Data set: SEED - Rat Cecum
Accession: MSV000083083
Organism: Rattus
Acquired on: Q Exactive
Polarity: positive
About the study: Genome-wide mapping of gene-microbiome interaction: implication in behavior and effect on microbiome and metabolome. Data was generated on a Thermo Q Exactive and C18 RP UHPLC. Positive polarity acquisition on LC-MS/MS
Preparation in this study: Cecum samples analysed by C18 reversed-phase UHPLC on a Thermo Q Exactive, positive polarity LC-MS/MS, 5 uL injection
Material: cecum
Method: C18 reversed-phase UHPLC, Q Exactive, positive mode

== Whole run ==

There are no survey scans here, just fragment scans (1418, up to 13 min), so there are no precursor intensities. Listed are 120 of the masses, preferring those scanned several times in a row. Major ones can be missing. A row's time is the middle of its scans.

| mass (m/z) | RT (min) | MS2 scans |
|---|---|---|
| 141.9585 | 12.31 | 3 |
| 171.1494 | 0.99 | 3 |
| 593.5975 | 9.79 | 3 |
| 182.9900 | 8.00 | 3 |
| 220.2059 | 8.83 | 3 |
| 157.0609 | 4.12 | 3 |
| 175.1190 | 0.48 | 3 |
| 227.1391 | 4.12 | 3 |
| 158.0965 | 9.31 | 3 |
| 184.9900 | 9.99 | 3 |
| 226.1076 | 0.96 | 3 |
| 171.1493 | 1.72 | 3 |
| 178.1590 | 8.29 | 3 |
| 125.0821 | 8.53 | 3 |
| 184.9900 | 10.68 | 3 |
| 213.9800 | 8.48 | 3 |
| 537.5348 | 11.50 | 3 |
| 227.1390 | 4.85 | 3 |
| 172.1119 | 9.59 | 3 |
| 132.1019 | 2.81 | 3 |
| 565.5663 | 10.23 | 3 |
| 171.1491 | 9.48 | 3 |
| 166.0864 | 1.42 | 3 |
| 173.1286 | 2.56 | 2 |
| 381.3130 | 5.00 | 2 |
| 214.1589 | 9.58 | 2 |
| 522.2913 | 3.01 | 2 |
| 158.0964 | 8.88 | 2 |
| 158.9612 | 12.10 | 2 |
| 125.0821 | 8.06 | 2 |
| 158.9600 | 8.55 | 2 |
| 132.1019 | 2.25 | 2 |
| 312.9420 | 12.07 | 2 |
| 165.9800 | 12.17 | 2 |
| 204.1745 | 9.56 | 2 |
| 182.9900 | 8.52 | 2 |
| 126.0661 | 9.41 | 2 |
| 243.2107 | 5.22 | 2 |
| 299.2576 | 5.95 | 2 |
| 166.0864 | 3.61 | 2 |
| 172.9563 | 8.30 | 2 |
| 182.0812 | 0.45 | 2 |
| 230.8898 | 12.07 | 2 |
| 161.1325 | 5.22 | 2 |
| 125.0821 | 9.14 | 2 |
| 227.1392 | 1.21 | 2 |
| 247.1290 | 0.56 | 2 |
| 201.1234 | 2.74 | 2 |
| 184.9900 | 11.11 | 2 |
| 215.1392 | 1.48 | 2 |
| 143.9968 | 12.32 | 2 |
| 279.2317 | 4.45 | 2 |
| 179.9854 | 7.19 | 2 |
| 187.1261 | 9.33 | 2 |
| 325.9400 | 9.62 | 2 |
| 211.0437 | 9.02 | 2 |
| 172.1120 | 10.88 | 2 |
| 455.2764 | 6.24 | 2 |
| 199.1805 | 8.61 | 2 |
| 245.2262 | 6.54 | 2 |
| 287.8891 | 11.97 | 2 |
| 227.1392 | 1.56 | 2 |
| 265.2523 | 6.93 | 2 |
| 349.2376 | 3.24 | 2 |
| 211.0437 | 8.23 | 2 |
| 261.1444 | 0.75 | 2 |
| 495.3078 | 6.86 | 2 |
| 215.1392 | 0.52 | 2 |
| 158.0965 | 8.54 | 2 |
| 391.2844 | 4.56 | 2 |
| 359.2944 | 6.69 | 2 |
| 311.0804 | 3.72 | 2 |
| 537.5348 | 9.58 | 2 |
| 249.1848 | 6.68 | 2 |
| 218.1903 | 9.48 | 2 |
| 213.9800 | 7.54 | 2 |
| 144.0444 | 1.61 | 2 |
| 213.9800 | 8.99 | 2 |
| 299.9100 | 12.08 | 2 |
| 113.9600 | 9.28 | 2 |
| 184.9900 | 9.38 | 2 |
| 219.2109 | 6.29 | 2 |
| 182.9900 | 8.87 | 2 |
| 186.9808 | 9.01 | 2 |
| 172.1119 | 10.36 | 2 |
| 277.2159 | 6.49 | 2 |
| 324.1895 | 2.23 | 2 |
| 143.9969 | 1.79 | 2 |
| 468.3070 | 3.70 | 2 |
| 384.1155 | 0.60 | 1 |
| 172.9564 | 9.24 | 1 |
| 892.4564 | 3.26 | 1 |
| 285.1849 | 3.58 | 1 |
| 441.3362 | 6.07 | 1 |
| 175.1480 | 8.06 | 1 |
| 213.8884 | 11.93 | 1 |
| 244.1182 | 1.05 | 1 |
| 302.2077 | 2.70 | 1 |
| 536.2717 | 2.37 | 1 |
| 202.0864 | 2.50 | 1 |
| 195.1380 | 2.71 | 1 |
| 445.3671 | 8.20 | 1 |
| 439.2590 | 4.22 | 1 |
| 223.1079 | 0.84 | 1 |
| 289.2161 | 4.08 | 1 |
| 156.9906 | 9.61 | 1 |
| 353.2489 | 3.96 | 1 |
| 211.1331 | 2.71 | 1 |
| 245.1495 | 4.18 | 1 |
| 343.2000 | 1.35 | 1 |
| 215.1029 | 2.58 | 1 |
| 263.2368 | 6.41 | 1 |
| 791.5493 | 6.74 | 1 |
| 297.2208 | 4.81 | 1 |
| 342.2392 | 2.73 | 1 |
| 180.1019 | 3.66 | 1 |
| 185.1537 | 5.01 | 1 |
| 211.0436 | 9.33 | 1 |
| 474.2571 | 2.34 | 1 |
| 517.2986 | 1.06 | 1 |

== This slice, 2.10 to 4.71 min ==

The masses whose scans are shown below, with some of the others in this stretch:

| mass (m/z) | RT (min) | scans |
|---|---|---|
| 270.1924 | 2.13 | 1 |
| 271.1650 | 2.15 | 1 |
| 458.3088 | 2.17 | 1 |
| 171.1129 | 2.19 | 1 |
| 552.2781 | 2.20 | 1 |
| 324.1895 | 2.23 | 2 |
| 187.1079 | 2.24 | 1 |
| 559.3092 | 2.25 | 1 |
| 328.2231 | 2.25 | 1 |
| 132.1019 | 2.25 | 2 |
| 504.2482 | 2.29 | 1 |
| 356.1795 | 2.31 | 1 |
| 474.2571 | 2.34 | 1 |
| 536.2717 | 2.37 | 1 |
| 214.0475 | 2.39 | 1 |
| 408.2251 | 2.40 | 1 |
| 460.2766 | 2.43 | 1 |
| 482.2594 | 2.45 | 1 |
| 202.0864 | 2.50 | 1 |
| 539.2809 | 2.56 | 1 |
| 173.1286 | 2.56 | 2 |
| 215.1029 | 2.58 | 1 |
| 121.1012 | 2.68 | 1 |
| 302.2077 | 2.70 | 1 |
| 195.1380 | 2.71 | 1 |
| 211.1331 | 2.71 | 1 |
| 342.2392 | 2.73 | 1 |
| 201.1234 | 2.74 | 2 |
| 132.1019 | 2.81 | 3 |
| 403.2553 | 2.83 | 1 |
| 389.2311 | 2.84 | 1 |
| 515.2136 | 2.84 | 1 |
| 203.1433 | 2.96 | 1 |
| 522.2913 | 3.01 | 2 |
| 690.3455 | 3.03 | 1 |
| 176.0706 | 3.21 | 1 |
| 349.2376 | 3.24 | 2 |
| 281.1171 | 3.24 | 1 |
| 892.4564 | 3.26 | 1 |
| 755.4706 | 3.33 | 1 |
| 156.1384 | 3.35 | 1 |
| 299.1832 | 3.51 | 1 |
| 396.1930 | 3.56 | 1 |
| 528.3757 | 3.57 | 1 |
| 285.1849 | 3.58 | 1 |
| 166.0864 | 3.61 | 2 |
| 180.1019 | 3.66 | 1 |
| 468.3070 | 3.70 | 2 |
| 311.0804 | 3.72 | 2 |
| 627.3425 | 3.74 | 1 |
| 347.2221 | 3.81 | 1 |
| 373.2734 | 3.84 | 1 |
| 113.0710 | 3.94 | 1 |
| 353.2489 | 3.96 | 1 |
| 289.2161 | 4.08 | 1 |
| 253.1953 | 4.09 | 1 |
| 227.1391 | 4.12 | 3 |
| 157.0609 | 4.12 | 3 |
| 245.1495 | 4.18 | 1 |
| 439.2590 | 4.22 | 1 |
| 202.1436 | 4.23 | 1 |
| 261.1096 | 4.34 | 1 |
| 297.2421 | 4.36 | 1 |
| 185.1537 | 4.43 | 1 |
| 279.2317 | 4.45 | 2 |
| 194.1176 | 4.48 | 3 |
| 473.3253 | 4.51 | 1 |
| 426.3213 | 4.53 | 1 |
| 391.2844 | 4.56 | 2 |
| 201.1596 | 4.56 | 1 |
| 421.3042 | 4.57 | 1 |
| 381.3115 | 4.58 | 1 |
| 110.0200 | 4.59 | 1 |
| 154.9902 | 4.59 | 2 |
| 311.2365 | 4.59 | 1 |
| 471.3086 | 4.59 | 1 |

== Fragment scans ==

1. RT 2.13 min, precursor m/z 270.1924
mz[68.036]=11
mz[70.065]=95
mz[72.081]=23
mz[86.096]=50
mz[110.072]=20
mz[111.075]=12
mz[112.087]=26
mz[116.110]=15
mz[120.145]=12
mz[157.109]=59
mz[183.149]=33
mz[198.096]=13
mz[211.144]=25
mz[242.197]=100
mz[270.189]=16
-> [M+H-H2O]+ of C12H25N5O3; a weak lead is CCC(C)C(NC(=O)C(N)CCCN=C(N)N)C(=O)O or something close to it. Confidence 0.51. Class: Carboxylic acids and derivatives.
Peak assignments:
  70.065 C4H8N+
  72.081 C4H10N+
  86.096 C5H12N+
  110.072 C5H8N3+
  112.087 C5H10N3+
  157.109 C6H13N4O+
  183.149 C10H19N2O+ (C2H5N3O lost)
  211.144 C11H19N2O2+ (CH5N3 lost)
  242.197 C11H24N5O+ (CO lost)

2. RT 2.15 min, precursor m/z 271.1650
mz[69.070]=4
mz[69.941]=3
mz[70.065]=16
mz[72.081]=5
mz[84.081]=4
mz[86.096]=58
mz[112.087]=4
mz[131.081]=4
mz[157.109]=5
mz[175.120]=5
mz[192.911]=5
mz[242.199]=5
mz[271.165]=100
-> Ion formula probably C13H23N2O4+. This scan alone may not settle the call. Confidence 0.72.
Peak assignments:
  69.070 C5H9+
  70.065 C4H8N+
  72.081 C4H10N+
  84.081 C5H10N+
  86.096 C5H12N+
  131.081 C5H11N2O2+
  271.165 C13H23N2O4+ precursor

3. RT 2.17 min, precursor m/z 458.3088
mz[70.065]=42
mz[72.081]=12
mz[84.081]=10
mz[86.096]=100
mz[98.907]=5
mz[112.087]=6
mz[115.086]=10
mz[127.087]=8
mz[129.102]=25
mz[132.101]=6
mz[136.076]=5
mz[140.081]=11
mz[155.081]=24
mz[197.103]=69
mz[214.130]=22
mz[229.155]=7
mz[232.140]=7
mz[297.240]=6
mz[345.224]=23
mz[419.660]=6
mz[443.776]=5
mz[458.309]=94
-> Ion C20H40N7O5+, likely [M+H]+ of C20H39N7O5; structure open. Confidence 0.85.
Peak assignments:
  70.065 C4H8N+
  72.081 C4H10N+
  84.081 C5H10N+
  86.096 C5H12N+
  112.087 C5H10N3+
  115.086 C5H11N2O+
  127.087 C6H11N2O+
  129.102 C6H13N2O+
  132.101 C6H14NO2+
  136.076 C8H10NO+
  140.081 C6H10N3O+
  155.081 C7H11N2O2+
  197.103 C8H13N4O2+
  214.130 C8H16N5O2+
  229.155 C11H21N2O3+
  232.140 C8H18N5O3+
  297.240 C14H29N6O+
  345.224 C14H29N6O4+
  458.309 C20H40N7O5+ precursor

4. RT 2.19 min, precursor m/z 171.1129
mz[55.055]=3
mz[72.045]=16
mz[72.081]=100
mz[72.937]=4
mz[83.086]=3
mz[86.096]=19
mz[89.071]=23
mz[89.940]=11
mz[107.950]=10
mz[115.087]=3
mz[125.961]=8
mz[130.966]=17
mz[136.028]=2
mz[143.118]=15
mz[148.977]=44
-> Ion C8H15N2O2+, likely [M+H]+ of C8H14N2O2; structure open. Confidence 0.72.
Possible structures for C8H14N2O2 [M+H]+ (probability):
  2-methyl-5-propan-2-yl-2,5-dihydropyrazine-3,6-diol, CC1N=C(O)C(C(C)C)N=C1O 0.10
  3-(2-methylpropyl)piperazine-2,5-dione, CC(C)CC1NC(=O)CNC1=O 0.04
  none of these 0.86
Peak assignments:
  72.045 C3H6NO+ (C5H9NO lost)
  72.081 C4H10N+ (C4H5NO2 lost)
  86.096 C5H12N+ (C3H3NO2 lost)
  89.071 C3H9N2O+ (C5H6O lost)
  143.118 C7H15N2O+ (CO lost)

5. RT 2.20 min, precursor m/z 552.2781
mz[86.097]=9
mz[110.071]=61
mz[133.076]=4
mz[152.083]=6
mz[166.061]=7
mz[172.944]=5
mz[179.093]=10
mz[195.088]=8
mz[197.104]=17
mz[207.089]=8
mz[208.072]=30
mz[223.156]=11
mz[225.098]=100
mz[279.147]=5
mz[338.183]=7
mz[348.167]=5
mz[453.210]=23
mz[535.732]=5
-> Ion formula probably C24H38N7O8+. Confidence 0.81. Class: Polypeptides.
Peak assignments:
  86.097 C5H12N+
  110.071 C5H8N3+
  133.076 C8H9N2+
  166.061 C7H8N3O2+
  179.093 C8H11N4O+
  195.088 C8H11N4O2+
  197.104 C8H13N4O2+
  208.072 C9H10N3O3+
  223.156 C11H19N4O+
  225.098 C9H13N4O3+
  348.167 C16H22N5O4+
  453.210 C19H29N6O7+ (C5H9NO lost)

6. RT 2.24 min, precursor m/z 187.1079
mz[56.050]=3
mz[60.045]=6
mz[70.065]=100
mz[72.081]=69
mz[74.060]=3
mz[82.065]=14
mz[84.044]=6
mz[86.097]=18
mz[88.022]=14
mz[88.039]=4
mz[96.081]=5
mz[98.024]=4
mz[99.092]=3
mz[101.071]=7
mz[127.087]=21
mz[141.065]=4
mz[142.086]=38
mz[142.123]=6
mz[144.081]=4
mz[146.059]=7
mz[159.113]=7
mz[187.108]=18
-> Ion C8H15N2O3+, likely [M+H]+ of C8H14N2O3; structure open. Confidence 0.73.
Possible structures for C8H14N2O3 [M+H]+ (probability):
  H-pro-ala-oh, CC(NC(=O)C1CCCN1)C(=O)O 0.33
  3-(hydroxymethyl)-6-propan-2-ylpiperazine-2,5-dione, CC(C)C1NC(=O)C(CO)NC1=O 0.03
  none of these 0.64
Peak assignments:
  60.045 C2H6NO+
  70.065 C4H8N+
  72.081 C4H10N+
  82.065 C5H8N+
  84.044 C4H6NO+
  86.097 C5H12N+
  96.081 C6H10N+ (C2H5NO3 lost)
  101.071 C4H9N2O+ (C4H6O2 lost)
  127.087 C6H11N2O+ (C2H4O2 lost)
  141.065 C6H9N2O2+ (C2H6O lost)
  142.086 C7H12NO2+ (CH3NO lost)
  159.113 C7H15N2O2+ (CO lost)
  187.108 C8H15N2O3+ precursor

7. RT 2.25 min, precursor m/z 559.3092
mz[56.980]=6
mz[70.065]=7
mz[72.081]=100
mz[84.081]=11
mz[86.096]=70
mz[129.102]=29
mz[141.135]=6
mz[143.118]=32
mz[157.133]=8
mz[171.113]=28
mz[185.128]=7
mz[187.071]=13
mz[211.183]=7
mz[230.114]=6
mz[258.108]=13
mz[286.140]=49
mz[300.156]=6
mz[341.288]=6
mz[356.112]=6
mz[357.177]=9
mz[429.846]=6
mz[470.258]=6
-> Ion C24H43N6O9+, likely [M+H]+ of C24H42N6O9; structure open. Confidence 0.90.
Peak assignments:
  70.065 C4H8N+
  72.081 C4H10N+
  84.081 C5H10N+
  86.096 C5H12N+
  129.102 C6H13N2O+
  143.118 C7H15N2O+
  157.133 C8H17N2O+
  171.113 C8H15N2O2+
  185.128 C9H17N2O2+
  187.071 C7H11N2O4+
  230.114 C9H16N3O4+
  258.108 C10H16N3O5+
  286.140 C12H20N3O5+
  300.156 C13H22N3O5+
  357.177 C15H25N4O6+

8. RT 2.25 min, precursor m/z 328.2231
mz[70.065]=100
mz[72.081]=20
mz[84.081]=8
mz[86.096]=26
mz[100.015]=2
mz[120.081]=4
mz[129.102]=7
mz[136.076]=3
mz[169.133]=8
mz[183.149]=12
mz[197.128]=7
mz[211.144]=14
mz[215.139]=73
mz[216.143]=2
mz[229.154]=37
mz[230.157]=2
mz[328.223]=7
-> Ion C16H30N3O4+, likely [M+H]+ of C16H29N3O4; structure open. Confidence 0.99.
Possible structures for C16H29N3O4 [M+H]+ (probability):
  Ile-Pro-Val, CCC(C)C(N)C(=O)N1CCCC1C(=O)NC(C(=O)O)C(C)C 0.28
  Leu-Pro-Val, CC(C)CC(N)C(=O)N1CCCC1C(=O)NC(C(=O)O)C(C)C 0.10
  CCC(C)C(NC(=O)C1CCCN1C(=O)C(N)C(C)C)C(=O)O 0.03
  none of these 0.59
Peak assignments:
  70.065 C4H8N+
  72.081 C4H10N+
  84.081 C5H10N+
  86.096 C5H12N+
  129.102 C6H13N2O+
  169.133 C9H17N2O+
  183.149 C10H19N2O+
  197.128 C10H17N2O2+
  211.144 C11H19N2O2+
  215.139 C10H19N2O3+
  229.154 C11H21N2O3+ (C5H9NO lost)
  328.223 C16H30N3O4+ precursor

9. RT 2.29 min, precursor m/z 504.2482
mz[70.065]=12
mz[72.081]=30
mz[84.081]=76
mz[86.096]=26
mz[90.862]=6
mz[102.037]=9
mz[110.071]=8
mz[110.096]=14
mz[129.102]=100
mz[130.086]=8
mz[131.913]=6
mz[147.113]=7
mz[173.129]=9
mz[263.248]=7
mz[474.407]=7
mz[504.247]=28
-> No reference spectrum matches. Tentative formulas, best first: C21H38N5O7S+ 0.27. Fragments with one fitting formula: 173.129 C8H17N2O2+, 147.113 C6H15N2O2+, 130.086 C6H12NO2+, 129.102 C6H13N2O+, 110.096 C7H12N+, 110.071 C5H8N3+, 86.096 C5H12N+, 84.081 C5H10N+, 72.081 C4H10N+, 70.065 C4H8N+. Possible markers: 86.096 (leucine or isoleucine immonium), 84.081 (lysine or pipecolate immonium).

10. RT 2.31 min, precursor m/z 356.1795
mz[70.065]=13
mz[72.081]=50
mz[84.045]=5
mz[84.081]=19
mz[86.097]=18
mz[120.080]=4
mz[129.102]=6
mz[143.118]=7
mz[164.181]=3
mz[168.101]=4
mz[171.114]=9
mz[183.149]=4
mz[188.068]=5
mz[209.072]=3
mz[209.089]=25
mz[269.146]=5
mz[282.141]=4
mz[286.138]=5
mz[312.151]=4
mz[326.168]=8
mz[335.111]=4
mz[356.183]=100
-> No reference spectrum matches. No formula scored well. Fragments with one fitting formula: 143.118 C7H15N2O+, 129.102 C6H13N2O+, 120.080 C8H10N+, 86.097 C5H12N+, 84.081 C5H10N+, 84.045 C4H6NO+, 72.081 C4H10N+, 70.065 C4H8N+. Possible markers: 86.097 (leucine or isoleucine immonium), 84.081 (lysine or pipecolate immonium), 70.065 (proline immonium).

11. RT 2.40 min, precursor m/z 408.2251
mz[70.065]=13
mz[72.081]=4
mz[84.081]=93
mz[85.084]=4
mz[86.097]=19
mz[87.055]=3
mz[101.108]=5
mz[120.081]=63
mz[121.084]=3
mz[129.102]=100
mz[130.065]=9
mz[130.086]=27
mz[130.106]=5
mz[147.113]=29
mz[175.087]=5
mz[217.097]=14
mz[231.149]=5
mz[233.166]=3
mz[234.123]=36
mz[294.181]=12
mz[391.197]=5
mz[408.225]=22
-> [M+H]+ of C19H29N5O5; a weak lead is asparagylphenylalanyllysine, NCCCCC(NC(=O)C(Cc1ccccc1)NC(=O)C(N)CC(N)=O)C(=O)O or something close to it. Confidence 0.63. Class: Polypeptides.
Peak assignments:
  70.065 C4H8N+
  72.081 C4H10N+
  84.081 C5H10N+
  86.097 C5H12N+
  101.108 C5H13N2+
  120.081 C8H10N+
  129.102 C6H13N2O+
  130.065 C9H8N+
  130.086 C6H12NO2+
  147.113 C6H15N2O2+
  175.087 C10H11N2O+
  217.097 C12H13N2O2+
  231.149 C14H19N2O+
  234.123 C12H16N3O2+
  294.181 C15H24N3O3+
  391.197 C19H27N4O5+ (NH3 lost)
  408.225 C19H30N5O5+ precursor

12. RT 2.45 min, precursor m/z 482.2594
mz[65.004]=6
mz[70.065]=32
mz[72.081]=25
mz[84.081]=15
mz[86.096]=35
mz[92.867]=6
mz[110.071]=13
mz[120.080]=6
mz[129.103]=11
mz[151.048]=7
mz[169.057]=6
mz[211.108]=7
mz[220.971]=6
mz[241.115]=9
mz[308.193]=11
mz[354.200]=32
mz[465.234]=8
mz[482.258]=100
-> Ion C20H37N5NaO7+, likely [M+Na]+ of C20H37N5O7; structure open. Another ion of the same compound would help confirm this. Confidence 0.78.
Peak assignments:
  70.065 C4H8N+
  72.081 C4H10N+
  84.081 C5H10N+
  86.096 C5H12N+
  110.071 C5H8N3+
  120.080 C8H10N+
  129.103 C6H13N2O+
  151.048 C5H8N2NaO2+
  211.108 C10H15N2O3+
  308.193 C11H26N5O5+
  354.200 C15H29N3NaO5+
  465.234 C20H34N4NaO7+ (NH3 lost)
  482.258 C20H37N5NaO7+ precursor

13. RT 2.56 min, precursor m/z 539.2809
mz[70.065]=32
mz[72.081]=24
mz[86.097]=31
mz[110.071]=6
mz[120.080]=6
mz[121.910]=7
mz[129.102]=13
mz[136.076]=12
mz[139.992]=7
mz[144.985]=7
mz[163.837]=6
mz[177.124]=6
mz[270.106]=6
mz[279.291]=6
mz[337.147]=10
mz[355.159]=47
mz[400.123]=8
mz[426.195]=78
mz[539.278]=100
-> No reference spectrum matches. No formula scored well. Fragments with one fitting formula: 136.076 C8H10NO+, 120.080 C8H10N+, 110.071 C5H8N3+, 86.097 C5H12N+, 72.081 C4H10N+, 70.065 C4H8N+. Possible markers: 136.076 (tyrosine immonium), 86.097 (leucine or isoleucine immonium), 70.065 (proline immonium).

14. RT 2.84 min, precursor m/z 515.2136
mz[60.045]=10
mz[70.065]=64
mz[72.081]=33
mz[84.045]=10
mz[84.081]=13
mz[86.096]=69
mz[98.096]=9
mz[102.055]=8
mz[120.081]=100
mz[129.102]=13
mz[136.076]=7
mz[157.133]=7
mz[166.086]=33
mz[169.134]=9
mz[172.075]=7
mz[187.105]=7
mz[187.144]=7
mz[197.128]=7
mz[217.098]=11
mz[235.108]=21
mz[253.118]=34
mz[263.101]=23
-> Ion C25H31N4O8+, likely [M+H]+ of C25H30N4O8; structure open. Confidence 0.89. Class: Polypeptides.
Possible structures for C25H30N4O8 [M+H]+ (probability):
  NC(Cc1ccccc1)C(=O)NC(CC(=O)O)C(=O)NC(CO)C(=O)NC(Cc1ccccc1)C(=O)O (in silico) 0.20
  none of these 0.80
Peak assignments:
  60.045 C2H6NO+
  70.065 C4H8N+
  72.081 C4H10N+
  84.045 C4H6NO+
  84.081 C5H10N+
  86.096 C5H12N+
  98.096 C6H12N+
  102.055 C4H8NO2+
  120.081 C8H10N+
  129.102 C6H13N2O+
  136.076 C8H10NO+
  157.133 C8H17N2O+
  166.086 C9H12NO2+
  169.134 C9H17N2O+
  187.144 C9H19N2O2+
  197.128 C10H17N2O2+
  217.098 C12H13N2O2+
  235.108 C12H15N2O3+
  253.118 C12H17N2O4+

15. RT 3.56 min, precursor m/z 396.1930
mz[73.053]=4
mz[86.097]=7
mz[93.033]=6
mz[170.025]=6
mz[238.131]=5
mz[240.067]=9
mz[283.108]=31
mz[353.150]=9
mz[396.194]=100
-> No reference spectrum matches. No formula scored well. Fragments with one fitting formula: 93.033 C6H5O+, 86.097 C5H12N+. Possible markers: 86.097 (leucine or isoleucine immonium).

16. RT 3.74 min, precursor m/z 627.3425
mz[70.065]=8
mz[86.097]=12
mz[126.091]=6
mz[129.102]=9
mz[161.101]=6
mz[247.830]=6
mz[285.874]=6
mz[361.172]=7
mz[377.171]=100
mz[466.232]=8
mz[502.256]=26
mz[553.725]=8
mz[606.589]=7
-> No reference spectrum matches. No formula scored well. Fragments with one fitting formula: 129.102 C6H13N2O+, 86.097 C5H12N+, 70.065 C4H8N+.

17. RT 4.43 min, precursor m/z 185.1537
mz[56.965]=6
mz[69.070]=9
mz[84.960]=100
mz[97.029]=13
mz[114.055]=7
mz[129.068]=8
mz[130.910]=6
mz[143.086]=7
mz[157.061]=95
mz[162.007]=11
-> Ion formula probably C11H21O2+. Much of the strong signal is not assigned to this ion.

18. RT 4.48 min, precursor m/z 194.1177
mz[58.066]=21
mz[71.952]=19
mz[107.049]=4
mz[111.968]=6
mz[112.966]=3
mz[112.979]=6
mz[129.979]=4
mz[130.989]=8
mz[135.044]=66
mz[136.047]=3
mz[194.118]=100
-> Ion C11H16NO2+, likely [M]+ of C11H16NO2; structure open. Confidence 0.81.
Possible structures for C11H16NO2 [M]+ (probability):
  (4-carboxyphenyl)methyl-trimethylazanium, C[N+](C)(C)Cc1ccc(C(=O)O)cc1 0.48
  (3-carboxyphenyl)methyl-trimethylazanium, C[N+](C)(C)Cc1cccc(C(=O)O)c1 0.03
  none of these 0.49
Peak assignments:
  58.066 C3H8N+
  107.049 C7H7O+ (C4H9NO lost)
  135.044 C8H7O2+ (C3H9N lost)
  194.118 C11H16NO2+ precursor

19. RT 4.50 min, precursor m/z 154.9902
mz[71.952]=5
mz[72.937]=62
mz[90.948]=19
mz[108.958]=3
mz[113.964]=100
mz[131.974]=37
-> Reads as inorganic or metal-containing ion. Confidence 0.80.

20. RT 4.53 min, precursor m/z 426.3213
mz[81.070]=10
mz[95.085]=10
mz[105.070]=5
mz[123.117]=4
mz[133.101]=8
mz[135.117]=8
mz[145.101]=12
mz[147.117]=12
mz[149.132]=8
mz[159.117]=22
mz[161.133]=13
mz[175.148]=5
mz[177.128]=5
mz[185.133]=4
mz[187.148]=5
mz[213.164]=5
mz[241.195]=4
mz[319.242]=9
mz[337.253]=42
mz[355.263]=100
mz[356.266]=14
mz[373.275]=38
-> Likely Muricholic acid, CC(CCC(=O)O)C1CCC2C3C(O)C(O)C4CC(O)CCC4(C)C3CCC12C (C24H40O5, [M+NH4]+). Confidence 0.73. Class: Steroids and steroid derivatives.
Possible structures for C24H40O5 [M+NH4]+ (probability):
  Muricholic acid, CC(CCC(=O)O)C1CCC2C3C(O)C(O)C4CC(O)CCC4(C)C3CCC12C 0.73
  CC(CCC(=O)O)C1CCC2C3C(O)CC4CC(O)CCC4(C)C3C(O)CC12C 0.05
  none of these 0.22
Peak assignments:
  81.070 C6H9+
  95.085 C7H11+
  105.070 C8H9+
  133.101 C10H13+
  135.117 C10H15+
  145.101 C11H13+
  147.117 C11H15+
  149.132 C11H17+
  159.117 C12H15+
  161.133 C12H17+
  175.148 C13H19+
  177.128 C12H17O+
  185.133 C14H17+
  187.148 C14H19+
  213.164 C16H21+
  337.253 C24H33O+
  355.263 C24H35O2+
  373.275 C24H37O3+ (2 H2O + NH3 lost)

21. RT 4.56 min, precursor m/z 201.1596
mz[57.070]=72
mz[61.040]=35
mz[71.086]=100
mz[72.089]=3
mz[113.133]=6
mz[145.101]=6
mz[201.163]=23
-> Ion C10H21N2O2+, likely [M+H]+ of C10H20N2O2; structure open. Confidence 0.89.
Peak assignments:
  57.070 C4H9+
  71.086 C5H11+
  113.133 C8H17+ (C2H4N2O2 lost)

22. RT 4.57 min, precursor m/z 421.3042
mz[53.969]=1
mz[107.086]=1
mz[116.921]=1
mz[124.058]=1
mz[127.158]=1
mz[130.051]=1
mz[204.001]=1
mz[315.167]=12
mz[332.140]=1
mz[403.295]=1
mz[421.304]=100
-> Ion formula probably C24H41N2O4+. This scan alone may not settle the call.

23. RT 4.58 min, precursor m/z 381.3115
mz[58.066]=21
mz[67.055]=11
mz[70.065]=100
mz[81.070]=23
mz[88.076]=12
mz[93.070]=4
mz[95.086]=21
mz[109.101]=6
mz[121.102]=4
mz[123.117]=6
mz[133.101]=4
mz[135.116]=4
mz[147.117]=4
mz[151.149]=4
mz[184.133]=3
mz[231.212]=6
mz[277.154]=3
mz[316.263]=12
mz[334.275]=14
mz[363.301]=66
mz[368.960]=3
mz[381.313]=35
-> Ion C22H41N2O3+, likely [M+H]+ of C22H40N2O3; structure open. Confidence 0.81.
Peak assignments:
  58.066 C3H8N+
  67.055 C5H7+
  70.065 C4H8N+
  81.070 C6H9+
  88.076 C4H10NO+
  93.070 C7H9+
  95.086 C7H11+
  109.101 C8H13+
  123.117 C9H15+
  151.149 C11H19+
  231.212 C17H27+
  316.263 C21H34NO+
  334.275 C21H36NO2+ (CH5NO lost)
  363.301 C22H39N2O2+ (H2O lost)
  381.313 C22H41N2O3+ precursor

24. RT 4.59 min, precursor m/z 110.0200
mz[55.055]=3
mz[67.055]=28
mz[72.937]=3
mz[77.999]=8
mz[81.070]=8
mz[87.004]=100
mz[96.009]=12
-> Reads as inorganic or metal-containing ion. This scan alone may not settle the call. Confidence 0.90.

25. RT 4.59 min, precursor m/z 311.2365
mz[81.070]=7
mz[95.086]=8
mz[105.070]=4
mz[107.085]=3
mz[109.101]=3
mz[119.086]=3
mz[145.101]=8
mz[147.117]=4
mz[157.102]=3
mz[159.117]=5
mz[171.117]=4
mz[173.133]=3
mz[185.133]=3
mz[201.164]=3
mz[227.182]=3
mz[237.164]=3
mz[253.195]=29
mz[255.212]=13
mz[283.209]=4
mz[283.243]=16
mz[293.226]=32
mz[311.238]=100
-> Ion formula probably C22H31O+. Confidence 0.50.
Possible structures (probability):
  CC(C=O)C1CCC2C3=CC=C4CC(O)CCC4(C)C3CCC21C as [M+H-H2O]+ 0.29
  CC(C=O)C1CCC2C3C(O)C=C4CC(O)CCC4(C)C3CCC12C as [M+H-2H2O]+ 0.06
  CC(C(=O)O)C1CCC2C3CCC4=CCC=CC4(C)C3CCC12C as [M+H-H2O]+ 0.06
  none of these 0.59
Peak assignments:
  81.070 C6H9+
  95.086 C7H11+
  105.070 C8H9+
  107.085 C8H11+
  109.101 C8H13+
  119.086 C9H11+
  145.101 C11H13+
  147.117 C11H15+
  157.102 C12H13+
  159.117 C12H15+
  171.117 C13H15+
  173.133 C13H17+
  185.133 C14H17+
  201.164 C15H21+
  237.164 C18H21+ (C4H10O lost)
  253.195 C19H25+ (C3H6O lost)
  293.226 C22H29+ (H2O lost)
  311.238 C22H31O+ precursor

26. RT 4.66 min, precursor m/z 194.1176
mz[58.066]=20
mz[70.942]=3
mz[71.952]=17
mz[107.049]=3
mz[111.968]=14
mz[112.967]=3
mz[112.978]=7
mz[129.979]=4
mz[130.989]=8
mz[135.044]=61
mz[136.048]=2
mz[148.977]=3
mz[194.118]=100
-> Ion C11H16NO2+, likely [M]+ of C11H16NO2; structure open. Confidence 0.81.
Possible structures for C11H16NO2 [M]+ (probability):
  (4-carboxyphenyl)methyl-trimethylazanium, C[N+](C)(C)Cc1ccc(C(=O)O)cc1 0.48
  (3-carboxyphenyl)methyl-trimethylazanium, C[N+](C)(C)Cc1cccc(C(=O)O)c1 0.03
  none of these 0.49
Peak assignments:
  58.066 C3H8N+
  107.049 C7H7O+ (C4H9NO lost)
  135.044 C8H7O2+ (C3H9N lost)
  194.118 C11H16NO2+ precursor

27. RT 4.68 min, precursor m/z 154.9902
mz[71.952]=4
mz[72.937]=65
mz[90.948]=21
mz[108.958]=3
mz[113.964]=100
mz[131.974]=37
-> Reads as inorganic or metal-containing ion. Confidence 0.80.

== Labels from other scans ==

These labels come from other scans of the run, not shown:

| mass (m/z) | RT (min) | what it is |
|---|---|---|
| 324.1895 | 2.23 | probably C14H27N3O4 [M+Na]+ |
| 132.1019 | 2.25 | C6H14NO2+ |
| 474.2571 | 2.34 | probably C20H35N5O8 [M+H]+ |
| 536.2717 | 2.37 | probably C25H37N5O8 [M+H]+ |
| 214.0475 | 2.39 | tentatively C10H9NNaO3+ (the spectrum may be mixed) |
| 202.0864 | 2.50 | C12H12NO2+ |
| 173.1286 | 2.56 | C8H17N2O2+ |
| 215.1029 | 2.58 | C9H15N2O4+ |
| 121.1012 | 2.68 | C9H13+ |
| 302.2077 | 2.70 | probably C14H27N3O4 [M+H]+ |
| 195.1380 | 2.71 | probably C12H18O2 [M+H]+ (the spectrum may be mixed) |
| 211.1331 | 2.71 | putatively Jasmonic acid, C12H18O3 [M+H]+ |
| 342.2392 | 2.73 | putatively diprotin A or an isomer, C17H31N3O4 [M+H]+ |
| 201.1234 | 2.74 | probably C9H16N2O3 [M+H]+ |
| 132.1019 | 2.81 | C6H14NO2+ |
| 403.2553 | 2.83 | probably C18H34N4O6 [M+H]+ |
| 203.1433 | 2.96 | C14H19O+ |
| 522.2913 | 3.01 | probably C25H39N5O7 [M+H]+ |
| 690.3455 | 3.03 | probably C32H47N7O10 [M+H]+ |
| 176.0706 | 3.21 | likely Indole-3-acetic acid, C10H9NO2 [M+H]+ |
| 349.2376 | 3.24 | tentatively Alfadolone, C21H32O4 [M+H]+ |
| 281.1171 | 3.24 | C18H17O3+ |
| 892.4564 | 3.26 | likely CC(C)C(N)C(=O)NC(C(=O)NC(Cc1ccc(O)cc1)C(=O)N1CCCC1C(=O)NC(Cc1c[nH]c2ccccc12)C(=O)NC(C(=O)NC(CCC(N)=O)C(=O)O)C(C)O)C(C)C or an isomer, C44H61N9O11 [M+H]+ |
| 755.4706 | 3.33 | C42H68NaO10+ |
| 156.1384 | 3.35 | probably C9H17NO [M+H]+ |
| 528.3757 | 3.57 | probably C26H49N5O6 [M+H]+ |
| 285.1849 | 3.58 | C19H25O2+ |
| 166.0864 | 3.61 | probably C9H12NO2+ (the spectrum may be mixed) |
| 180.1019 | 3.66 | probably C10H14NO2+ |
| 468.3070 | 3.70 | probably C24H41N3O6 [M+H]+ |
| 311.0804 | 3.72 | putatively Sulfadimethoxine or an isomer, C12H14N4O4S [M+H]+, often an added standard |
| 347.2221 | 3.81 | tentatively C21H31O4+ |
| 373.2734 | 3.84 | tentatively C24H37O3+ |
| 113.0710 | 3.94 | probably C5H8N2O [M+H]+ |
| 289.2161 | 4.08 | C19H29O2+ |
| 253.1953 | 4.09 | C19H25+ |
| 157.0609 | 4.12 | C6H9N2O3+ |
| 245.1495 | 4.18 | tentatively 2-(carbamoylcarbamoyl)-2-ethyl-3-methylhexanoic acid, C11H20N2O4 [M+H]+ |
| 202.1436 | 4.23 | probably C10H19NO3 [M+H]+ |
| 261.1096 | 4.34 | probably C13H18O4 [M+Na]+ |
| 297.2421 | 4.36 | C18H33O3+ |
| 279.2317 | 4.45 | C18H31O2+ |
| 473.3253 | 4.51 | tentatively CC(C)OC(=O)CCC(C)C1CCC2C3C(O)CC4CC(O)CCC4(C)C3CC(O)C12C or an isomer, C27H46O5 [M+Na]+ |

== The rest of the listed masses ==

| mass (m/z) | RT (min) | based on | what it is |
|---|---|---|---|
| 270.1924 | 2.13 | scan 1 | tentatively CCC(C)C(NC(=O)C(N)CCCN=C(N)N)C(=O)O or an isomer, C12H25N5O3 [M+H-H2O]+ |
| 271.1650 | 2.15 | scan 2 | tentatively C13H23N2O4+ |
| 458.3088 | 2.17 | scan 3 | probably C20H39N7O5 [M+H]+ |
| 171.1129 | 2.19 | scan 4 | probably C8H14N2O2 [M+H]+ |
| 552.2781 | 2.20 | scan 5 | tentatively C24H38N7O8+ |
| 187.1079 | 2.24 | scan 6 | probably C8H14N2O3 [M+H]+ |
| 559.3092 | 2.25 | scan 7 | probably C24H42N6O9 [M+H]+ |
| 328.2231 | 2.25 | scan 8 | probably C16H29N3O4 [M+H]+ |
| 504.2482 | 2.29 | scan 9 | unlabelled |
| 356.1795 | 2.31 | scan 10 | unlabelled |
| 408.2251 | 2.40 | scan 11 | tentatively asparagylphenylalanyllysine or an isomer, C19H29N5O5 [M+H]+ |
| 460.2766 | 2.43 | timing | probably [M+H]+ of the molecule that gives 482.2594 (C20H37N5O7) |
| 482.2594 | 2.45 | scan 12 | probably C20H37N5O7 [M+Na]+ |
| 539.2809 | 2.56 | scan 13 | unlabelled |
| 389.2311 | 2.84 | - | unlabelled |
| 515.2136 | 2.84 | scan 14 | probably C25H30N4O8 [M+H]+ |
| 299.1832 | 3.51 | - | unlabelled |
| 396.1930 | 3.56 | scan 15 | unlabelled |
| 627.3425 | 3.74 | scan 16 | unlabelled |
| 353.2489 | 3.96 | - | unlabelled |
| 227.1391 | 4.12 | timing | probably [M+H-H2O]+ of the molecule that gives 245.1495 (C11H20N2O4) |
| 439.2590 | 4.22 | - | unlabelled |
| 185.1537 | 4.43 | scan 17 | tentatively C11H21O2+ (the spectrum may be mixed) |
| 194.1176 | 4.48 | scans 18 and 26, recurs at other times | probably C11H16NO2 [M]+ (perhaps background, or a peak's tail) |
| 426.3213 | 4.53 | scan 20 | likely Muricholic acid, C24H40O5 [M+NH4]+ |
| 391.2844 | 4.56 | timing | probably [M+H-H2O]+ of the molecule that gives 426.3213 (likely Muricholic acid) |
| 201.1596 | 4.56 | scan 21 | probably C10H20N2O2 [M+H]+ |
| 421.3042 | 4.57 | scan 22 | tentatively C24H41N2O4+ |
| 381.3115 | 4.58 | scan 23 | probably C22H40N2O3 [M+H]+ |
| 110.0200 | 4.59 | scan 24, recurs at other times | probably an inorganic or metal-containing ion (perhaps background, or a peak's tail) |
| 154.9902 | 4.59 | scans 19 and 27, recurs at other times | probably an inorganic or metal-containing ion (perhaps background, or a peak's tail) |
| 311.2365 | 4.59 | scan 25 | tentatively C22H31O+ |
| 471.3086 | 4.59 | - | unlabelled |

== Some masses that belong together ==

- At 2.45 min, 2 masses probably come from one molecule, C20H37N5O7: 482.2594 [M+Na]+ and 460.2766 [M+H]+.
- At 4.18 min, 2 masses probably come from one molecule, tentatively 2-(carbamoylcarbamoyl)-2-ethyl-3-methylhexanoic acid (C11H20N2O4): 245.1495 [M+H]+ and 227.1391 [M+H-H2O]+.
- At 4.53 min, 2 masses probably come from one molecule, likely Muricholic acid (C24H40O5): 426.3213 [M+NH4]+ and 391.2844 [M+H-H2O]+.